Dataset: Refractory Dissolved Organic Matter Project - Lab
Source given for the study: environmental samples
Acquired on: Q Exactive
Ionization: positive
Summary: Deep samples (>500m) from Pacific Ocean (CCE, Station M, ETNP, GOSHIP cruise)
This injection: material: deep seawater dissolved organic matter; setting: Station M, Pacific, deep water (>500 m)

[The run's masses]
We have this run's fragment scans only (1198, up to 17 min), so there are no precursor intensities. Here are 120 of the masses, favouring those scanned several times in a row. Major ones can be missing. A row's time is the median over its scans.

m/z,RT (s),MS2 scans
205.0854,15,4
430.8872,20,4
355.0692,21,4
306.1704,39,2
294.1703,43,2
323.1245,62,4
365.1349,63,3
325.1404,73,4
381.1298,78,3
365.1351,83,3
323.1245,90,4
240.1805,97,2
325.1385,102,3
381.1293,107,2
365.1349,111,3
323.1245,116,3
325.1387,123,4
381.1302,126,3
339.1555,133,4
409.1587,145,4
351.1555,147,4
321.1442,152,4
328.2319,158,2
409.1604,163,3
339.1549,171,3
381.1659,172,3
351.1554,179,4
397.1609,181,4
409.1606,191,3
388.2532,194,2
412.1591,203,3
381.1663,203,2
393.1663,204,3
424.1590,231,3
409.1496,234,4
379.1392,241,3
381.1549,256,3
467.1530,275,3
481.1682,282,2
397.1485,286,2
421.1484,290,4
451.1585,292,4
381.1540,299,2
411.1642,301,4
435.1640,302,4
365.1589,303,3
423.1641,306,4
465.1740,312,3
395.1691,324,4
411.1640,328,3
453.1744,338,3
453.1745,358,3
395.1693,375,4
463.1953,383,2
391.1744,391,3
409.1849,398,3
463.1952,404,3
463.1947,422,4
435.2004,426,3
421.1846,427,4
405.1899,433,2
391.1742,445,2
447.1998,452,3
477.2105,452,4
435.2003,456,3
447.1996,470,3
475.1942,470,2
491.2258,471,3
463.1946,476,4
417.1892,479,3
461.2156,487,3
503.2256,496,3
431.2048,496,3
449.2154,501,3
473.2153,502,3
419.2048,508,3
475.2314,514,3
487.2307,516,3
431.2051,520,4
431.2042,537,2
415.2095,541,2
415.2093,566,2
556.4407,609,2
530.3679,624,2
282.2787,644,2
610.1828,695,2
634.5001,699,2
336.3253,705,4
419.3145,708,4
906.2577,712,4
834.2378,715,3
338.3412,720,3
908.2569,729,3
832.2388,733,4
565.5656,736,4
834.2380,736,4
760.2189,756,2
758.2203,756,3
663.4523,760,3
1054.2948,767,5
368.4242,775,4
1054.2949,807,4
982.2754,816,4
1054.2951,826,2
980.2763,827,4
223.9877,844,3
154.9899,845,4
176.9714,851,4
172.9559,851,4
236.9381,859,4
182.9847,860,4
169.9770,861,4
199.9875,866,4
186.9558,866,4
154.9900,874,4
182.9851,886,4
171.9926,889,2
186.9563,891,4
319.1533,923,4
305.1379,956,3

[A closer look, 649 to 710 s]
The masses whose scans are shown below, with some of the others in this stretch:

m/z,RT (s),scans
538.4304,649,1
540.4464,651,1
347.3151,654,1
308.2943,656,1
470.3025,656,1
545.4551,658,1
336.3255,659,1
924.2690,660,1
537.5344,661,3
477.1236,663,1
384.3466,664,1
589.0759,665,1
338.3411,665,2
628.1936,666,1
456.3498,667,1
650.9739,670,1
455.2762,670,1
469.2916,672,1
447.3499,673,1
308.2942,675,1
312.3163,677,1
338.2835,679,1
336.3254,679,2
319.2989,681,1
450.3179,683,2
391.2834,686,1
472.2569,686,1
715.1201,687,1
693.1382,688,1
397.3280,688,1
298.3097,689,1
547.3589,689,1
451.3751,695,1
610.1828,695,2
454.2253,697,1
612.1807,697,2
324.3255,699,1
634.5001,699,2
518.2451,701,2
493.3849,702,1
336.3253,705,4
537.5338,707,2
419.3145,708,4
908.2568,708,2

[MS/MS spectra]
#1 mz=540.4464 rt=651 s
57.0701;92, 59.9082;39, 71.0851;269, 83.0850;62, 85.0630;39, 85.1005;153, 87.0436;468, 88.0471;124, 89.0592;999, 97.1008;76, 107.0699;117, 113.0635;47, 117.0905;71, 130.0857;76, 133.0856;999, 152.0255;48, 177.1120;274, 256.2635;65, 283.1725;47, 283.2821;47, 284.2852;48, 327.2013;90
Peaks explained: 107.0699 C4H11O3+, 97.1008 C7H13+, 87.0436 C4H7O2+, 85.1005 C6H13+, 71.0851 C5H11+, 57.0701 C4H9+. Tentatively CCCCCCCCCCCCCCOCCOCCOCCOCCOCCOCCOCCO or a related isomer (C28H58O8, [M+NH4]+). Class: Organooxygen compounds.

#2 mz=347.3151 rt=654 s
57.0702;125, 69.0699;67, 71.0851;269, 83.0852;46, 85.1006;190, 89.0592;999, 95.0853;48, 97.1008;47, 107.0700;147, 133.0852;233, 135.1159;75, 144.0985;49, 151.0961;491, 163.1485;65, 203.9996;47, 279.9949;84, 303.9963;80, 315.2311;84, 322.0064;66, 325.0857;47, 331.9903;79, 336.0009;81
Fragment formulas: 151.0961 C6H15O4+, 71.0851 C5H11+. Tentatively 2-[2-(2-tetradecoxyethoxy)ethoxy]ethanol, CCCCCCCCCCCCCCOCCOCCOCCO or a related isomer (C20H42O4, [M+H]+). Class: Organooxygen compounds.

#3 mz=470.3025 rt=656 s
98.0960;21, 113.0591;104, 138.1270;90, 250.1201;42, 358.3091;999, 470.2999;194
Tentative formulas, best first: C25H45NO5P+, score 0.53. Top candidate: [M+H]+ of C25H44NO5P. Under C25H45NO5P+: assigned product ions: 358.3091 C24H40NO+, 138.1270 C9H16N+, 113.0591 C6H9O2+.

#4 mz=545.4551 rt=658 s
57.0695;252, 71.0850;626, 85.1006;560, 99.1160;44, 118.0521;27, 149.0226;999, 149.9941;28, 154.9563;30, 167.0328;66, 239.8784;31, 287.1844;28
Fragments: 149.0226 C8H5O3+, 71.0850 C5H11+. Composition C35H61O4+; not identified further. Class: Benzene and substituted derivatives.

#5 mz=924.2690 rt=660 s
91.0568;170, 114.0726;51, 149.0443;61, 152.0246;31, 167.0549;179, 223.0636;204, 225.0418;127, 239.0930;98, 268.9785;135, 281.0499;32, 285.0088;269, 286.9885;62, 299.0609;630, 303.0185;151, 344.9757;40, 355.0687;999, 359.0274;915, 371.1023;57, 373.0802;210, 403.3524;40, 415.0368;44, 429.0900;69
Reads as siloxane background ion.

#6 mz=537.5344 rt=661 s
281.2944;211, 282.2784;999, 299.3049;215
Peaks explained: 299.3049 C18H39N2O+, 282.2784 C18H36NO+, 281.2944 C18H37N2+. [M+H]+ of C34H68N2O2; probably N-[2-(hexadecanoylamino)ethyl]hexadecanamide, CCCCCCCCCCCCCCCC(=O)NCCNC(=O)CCCCCCCCCCCCCCC or a near isomer.

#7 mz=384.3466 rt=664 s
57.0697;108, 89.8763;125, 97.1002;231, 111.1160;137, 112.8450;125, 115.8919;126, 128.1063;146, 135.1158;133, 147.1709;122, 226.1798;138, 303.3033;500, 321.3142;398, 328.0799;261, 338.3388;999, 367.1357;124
Fragment formulas: 321.3142 C22H41O+, 303.3033 C22H39+, 128.1063 C7H14NO+, 97.1002 C7H13+. C23H46NO3+; most likely C23H45NO3 as [M+H]+. No structure assigned.

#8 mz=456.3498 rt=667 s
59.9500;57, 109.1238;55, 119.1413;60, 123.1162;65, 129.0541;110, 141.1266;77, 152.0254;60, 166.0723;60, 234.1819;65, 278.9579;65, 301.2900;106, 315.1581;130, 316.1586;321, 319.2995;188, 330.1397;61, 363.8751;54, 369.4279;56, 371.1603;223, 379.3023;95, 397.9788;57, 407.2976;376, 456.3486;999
Small ions: 141.1266 C9H17O+, 129.0541 C6H9O3+, 123.1162 C9H15+.

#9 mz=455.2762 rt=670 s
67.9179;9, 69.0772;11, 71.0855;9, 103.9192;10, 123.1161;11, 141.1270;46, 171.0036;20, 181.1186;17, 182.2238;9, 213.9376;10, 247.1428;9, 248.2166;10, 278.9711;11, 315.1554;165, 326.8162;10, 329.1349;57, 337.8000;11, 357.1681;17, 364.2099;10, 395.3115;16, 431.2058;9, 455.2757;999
Tentative formulas, best first: C21H44O8P+, score 0.26. Small ions: 141.1270 C9H17O+, 123.1161 C9H15+, 71.0855 C5H11+.

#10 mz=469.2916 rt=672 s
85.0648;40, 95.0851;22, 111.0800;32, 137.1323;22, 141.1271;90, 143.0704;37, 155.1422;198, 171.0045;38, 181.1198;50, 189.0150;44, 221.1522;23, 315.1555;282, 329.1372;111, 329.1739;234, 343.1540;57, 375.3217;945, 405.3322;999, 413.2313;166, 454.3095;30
Small ions: 155.1422 C10H19O+, 141.1271 C9H17O+.

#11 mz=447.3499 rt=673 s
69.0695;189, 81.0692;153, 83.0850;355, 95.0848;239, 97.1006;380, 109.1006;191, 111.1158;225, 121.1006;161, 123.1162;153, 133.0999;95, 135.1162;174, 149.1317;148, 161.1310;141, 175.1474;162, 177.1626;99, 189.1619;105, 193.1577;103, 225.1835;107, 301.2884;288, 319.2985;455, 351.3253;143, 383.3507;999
Tentative formulas, best first: C25H51O4S+, score 0.18. Small ions: 109.1006 C8H13+, 97.1006 C7H13+, 95.0848 C7H11+, 83.0850 C6H11+, 69.0695 C5H9+.

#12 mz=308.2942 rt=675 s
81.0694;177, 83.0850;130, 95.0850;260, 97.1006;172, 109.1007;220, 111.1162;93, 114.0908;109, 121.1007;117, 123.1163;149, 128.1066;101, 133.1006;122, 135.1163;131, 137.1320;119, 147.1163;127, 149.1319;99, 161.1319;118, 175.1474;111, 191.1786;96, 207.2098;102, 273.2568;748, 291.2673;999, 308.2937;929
Assigned product ions: 291.2673 C20H35O+, 273.2568 C20H33+, 109.1007 C8H13+, 97.1006 C7H13+, 95.0850 C7H11+, 81.0694 C6H9+. Tentatively the lipid FA 20:2 amide (C20H37NO, [M+H]+).

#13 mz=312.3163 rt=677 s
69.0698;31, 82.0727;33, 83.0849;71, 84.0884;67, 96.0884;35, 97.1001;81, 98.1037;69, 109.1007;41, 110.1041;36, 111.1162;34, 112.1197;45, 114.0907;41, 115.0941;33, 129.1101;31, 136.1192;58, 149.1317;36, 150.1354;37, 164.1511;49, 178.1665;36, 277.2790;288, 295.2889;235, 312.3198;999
Precursor loses NH3 to 295.2889, H2O + NH3 to 277.2790. Small ions: 111.1162 C8H15+, 109.1007 C8H13+, 83.0849 C6H11+, 69.0698 C5H9+.

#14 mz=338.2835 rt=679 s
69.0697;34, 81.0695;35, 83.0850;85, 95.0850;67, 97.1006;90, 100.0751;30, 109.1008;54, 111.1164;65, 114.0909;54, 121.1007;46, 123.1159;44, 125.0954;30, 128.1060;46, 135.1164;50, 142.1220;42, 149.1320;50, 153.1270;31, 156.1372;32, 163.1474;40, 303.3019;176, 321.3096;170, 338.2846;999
Small ions: 114.0909 C6H12NO+, 111.1164 C8H15+, 97.1006 C7H13+, 95.0850 C7H11+, 83.0850 C6H11+.

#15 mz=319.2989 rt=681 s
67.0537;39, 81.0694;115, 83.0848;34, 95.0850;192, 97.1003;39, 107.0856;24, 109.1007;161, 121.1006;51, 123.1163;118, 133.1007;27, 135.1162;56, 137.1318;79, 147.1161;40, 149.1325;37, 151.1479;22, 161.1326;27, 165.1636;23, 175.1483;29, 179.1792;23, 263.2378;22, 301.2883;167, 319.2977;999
Assigned ions: 301.2883 C22H37+, 123.1163 C9H15+, 109.1007 C8H13+, 95.0850 C7H11+. Composition C22H39O+; not identified further. Class: Fatty Acyls.

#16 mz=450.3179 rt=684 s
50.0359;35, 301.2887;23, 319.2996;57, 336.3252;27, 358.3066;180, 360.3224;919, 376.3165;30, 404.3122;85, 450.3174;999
Tentative formulas, best first: C24H45NNaO5+, score 0.21.

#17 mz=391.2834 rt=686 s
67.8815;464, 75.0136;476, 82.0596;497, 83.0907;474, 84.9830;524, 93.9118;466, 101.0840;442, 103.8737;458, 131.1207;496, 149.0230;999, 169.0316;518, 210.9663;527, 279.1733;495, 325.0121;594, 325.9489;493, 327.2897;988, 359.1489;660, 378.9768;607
C24H39O4+; most likely C24H38O4 as [M+H]+. No structure assigned.

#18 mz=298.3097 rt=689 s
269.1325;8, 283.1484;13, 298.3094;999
Ion formula probably C19H40NO+. A better scan would help confirm this.

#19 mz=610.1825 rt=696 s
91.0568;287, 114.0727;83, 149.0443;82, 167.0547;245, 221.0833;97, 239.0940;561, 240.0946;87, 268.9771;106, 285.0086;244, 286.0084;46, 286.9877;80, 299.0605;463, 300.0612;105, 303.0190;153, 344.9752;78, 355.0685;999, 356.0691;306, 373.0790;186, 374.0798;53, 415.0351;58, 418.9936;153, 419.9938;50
Reads as siloxane background ion.

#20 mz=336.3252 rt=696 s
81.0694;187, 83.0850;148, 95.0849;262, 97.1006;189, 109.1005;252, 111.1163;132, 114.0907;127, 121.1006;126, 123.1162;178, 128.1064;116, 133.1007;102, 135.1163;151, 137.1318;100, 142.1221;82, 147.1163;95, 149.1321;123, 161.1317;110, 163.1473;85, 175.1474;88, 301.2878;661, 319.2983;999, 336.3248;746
Peaks explained: 319.2983 C22H39O+, 301.2878 C22H37+. Composition C22H42NO+; not identified further.

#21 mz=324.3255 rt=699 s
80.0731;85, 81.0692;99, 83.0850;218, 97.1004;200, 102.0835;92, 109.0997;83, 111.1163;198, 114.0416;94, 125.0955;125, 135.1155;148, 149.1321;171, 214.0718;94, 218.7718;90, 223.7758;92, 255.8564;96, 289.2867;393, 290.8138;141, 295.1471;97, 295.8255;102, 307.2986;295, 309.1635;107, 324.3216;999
Assigned product ions: 307.2986 C21H39O+, 111.1163 C8H15+, 97.1004 C7H13+, 83.0850 C6H11+. C21H42NO+; most likely C21H41NO as [M+H]+. No structure assigned.

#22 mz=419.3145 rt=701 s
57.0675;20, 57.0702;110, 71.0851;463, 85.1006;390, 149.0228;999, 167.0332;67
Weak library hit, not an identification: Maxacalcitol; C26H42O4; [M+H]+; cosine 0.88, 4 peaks. Tentative formulas, best first: C26H43O4+, score 0.80. Top candidate: [M+H]+ of C26H42O4. Small ions: 85.1006 C6H13+, 71.0851 C5H11+.

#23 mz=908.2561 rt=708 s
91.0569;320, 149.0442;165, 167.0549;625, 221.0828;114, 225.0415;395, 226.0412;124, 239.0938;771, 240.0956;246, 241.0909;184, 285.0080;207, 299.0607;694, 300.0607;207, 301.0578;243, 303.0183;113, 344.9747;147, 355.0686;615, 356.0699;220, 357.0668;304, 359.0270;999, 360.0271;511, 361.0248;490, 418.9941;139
Reads as siloxane background ion.

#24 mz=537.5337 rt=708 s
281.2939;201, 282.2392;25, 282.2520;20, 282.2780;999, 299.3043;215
Assigned product ions: 299.3043 C18H39N2O+, 282.2780 C18H36NO+, 281.2939 C18H37N2+. [M+H]+ of C34H68N2O2; probably N-[2-(hexadecanoylamino)ethyl]hexadecanamide, CCCCCCCCCCCCCCCC(=O)NCCNC(=O)CCCCCCCCCCCCCCC or a near isomer.

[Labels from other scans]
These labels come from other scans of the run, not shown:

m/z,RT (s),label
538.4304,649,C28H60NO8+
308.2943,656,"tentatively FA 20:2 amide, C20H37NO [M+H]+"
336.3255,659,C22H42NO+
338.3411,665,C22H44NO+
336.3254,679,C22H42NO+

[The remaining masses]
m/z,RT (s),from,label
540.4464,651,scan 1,"tentatively CCCCCCCCCCCCCCOCCOCCOCCOCCOCCOCCOCCO or an isomer, C28H58O8 [M+NH4]+, usually a lab contaminant"
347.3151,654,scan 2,"tentatively 2-[2-(2-tetradecoxyethoxy)ethoxy]ethanol or an isomer, C20H42O4 [M+H]+, usually a lab contaminant"
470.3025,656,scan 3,unassigned
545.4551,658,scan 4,C35H61O4+
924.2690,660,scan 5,probably a siloxane background ion
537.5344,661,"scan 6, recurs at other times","likely N-[2-(hexadecanoylamino)ethyl]hexadecanamide or an isomer, C34H68N2O2 [M+H]+, usually a lab contaminant (perhaps background, or a peak's tail)"
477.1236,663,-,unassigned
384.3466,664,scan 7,probably C23H45NO3 [M+H]+
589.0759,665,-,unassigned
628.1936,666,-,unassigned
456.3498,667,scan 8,unassigned
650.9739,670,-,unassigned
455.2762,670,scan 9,unassigned
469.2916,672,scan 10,unassigned
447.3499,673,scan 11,unassigned
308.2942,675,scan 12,"tentatively FA 20:2 amide, C20H37NO [M+H]+"
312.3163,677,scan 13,unassigned
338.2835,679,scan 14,unassigned
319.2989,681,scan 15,C22H39O+
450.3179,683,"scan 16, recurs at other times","unassigned (perhaps background, or a peak's tail)"
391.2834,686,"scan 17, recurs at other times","probably C24H38O4 [M+H]+ (perhaps background, or a peak's tail)"
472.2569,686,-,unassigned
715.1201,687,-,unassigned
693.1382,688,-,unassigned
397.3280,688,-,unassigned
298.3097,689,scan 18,tentatively C19H40NO+
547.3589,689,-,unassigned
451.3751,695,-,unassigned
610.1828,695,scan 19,probably a siloxane background ion
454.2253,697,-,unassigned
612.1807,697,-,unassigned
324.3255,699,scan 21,probably C21H41NO [M+H]+
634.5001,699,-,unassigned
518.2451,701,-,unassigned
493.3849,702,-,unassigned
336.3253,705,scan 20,C22H42NO+
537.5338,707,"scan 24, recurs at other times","likely N-[2-(hexadecanoylamino)ethyl]hexadecanamide or an isomer, C34H68N2O2 [M+H]+, usually a lab contaminant (perhaps background, or a peak's tail)"
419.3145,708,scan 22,unassigned
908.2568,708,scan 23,probably a siloxane background ion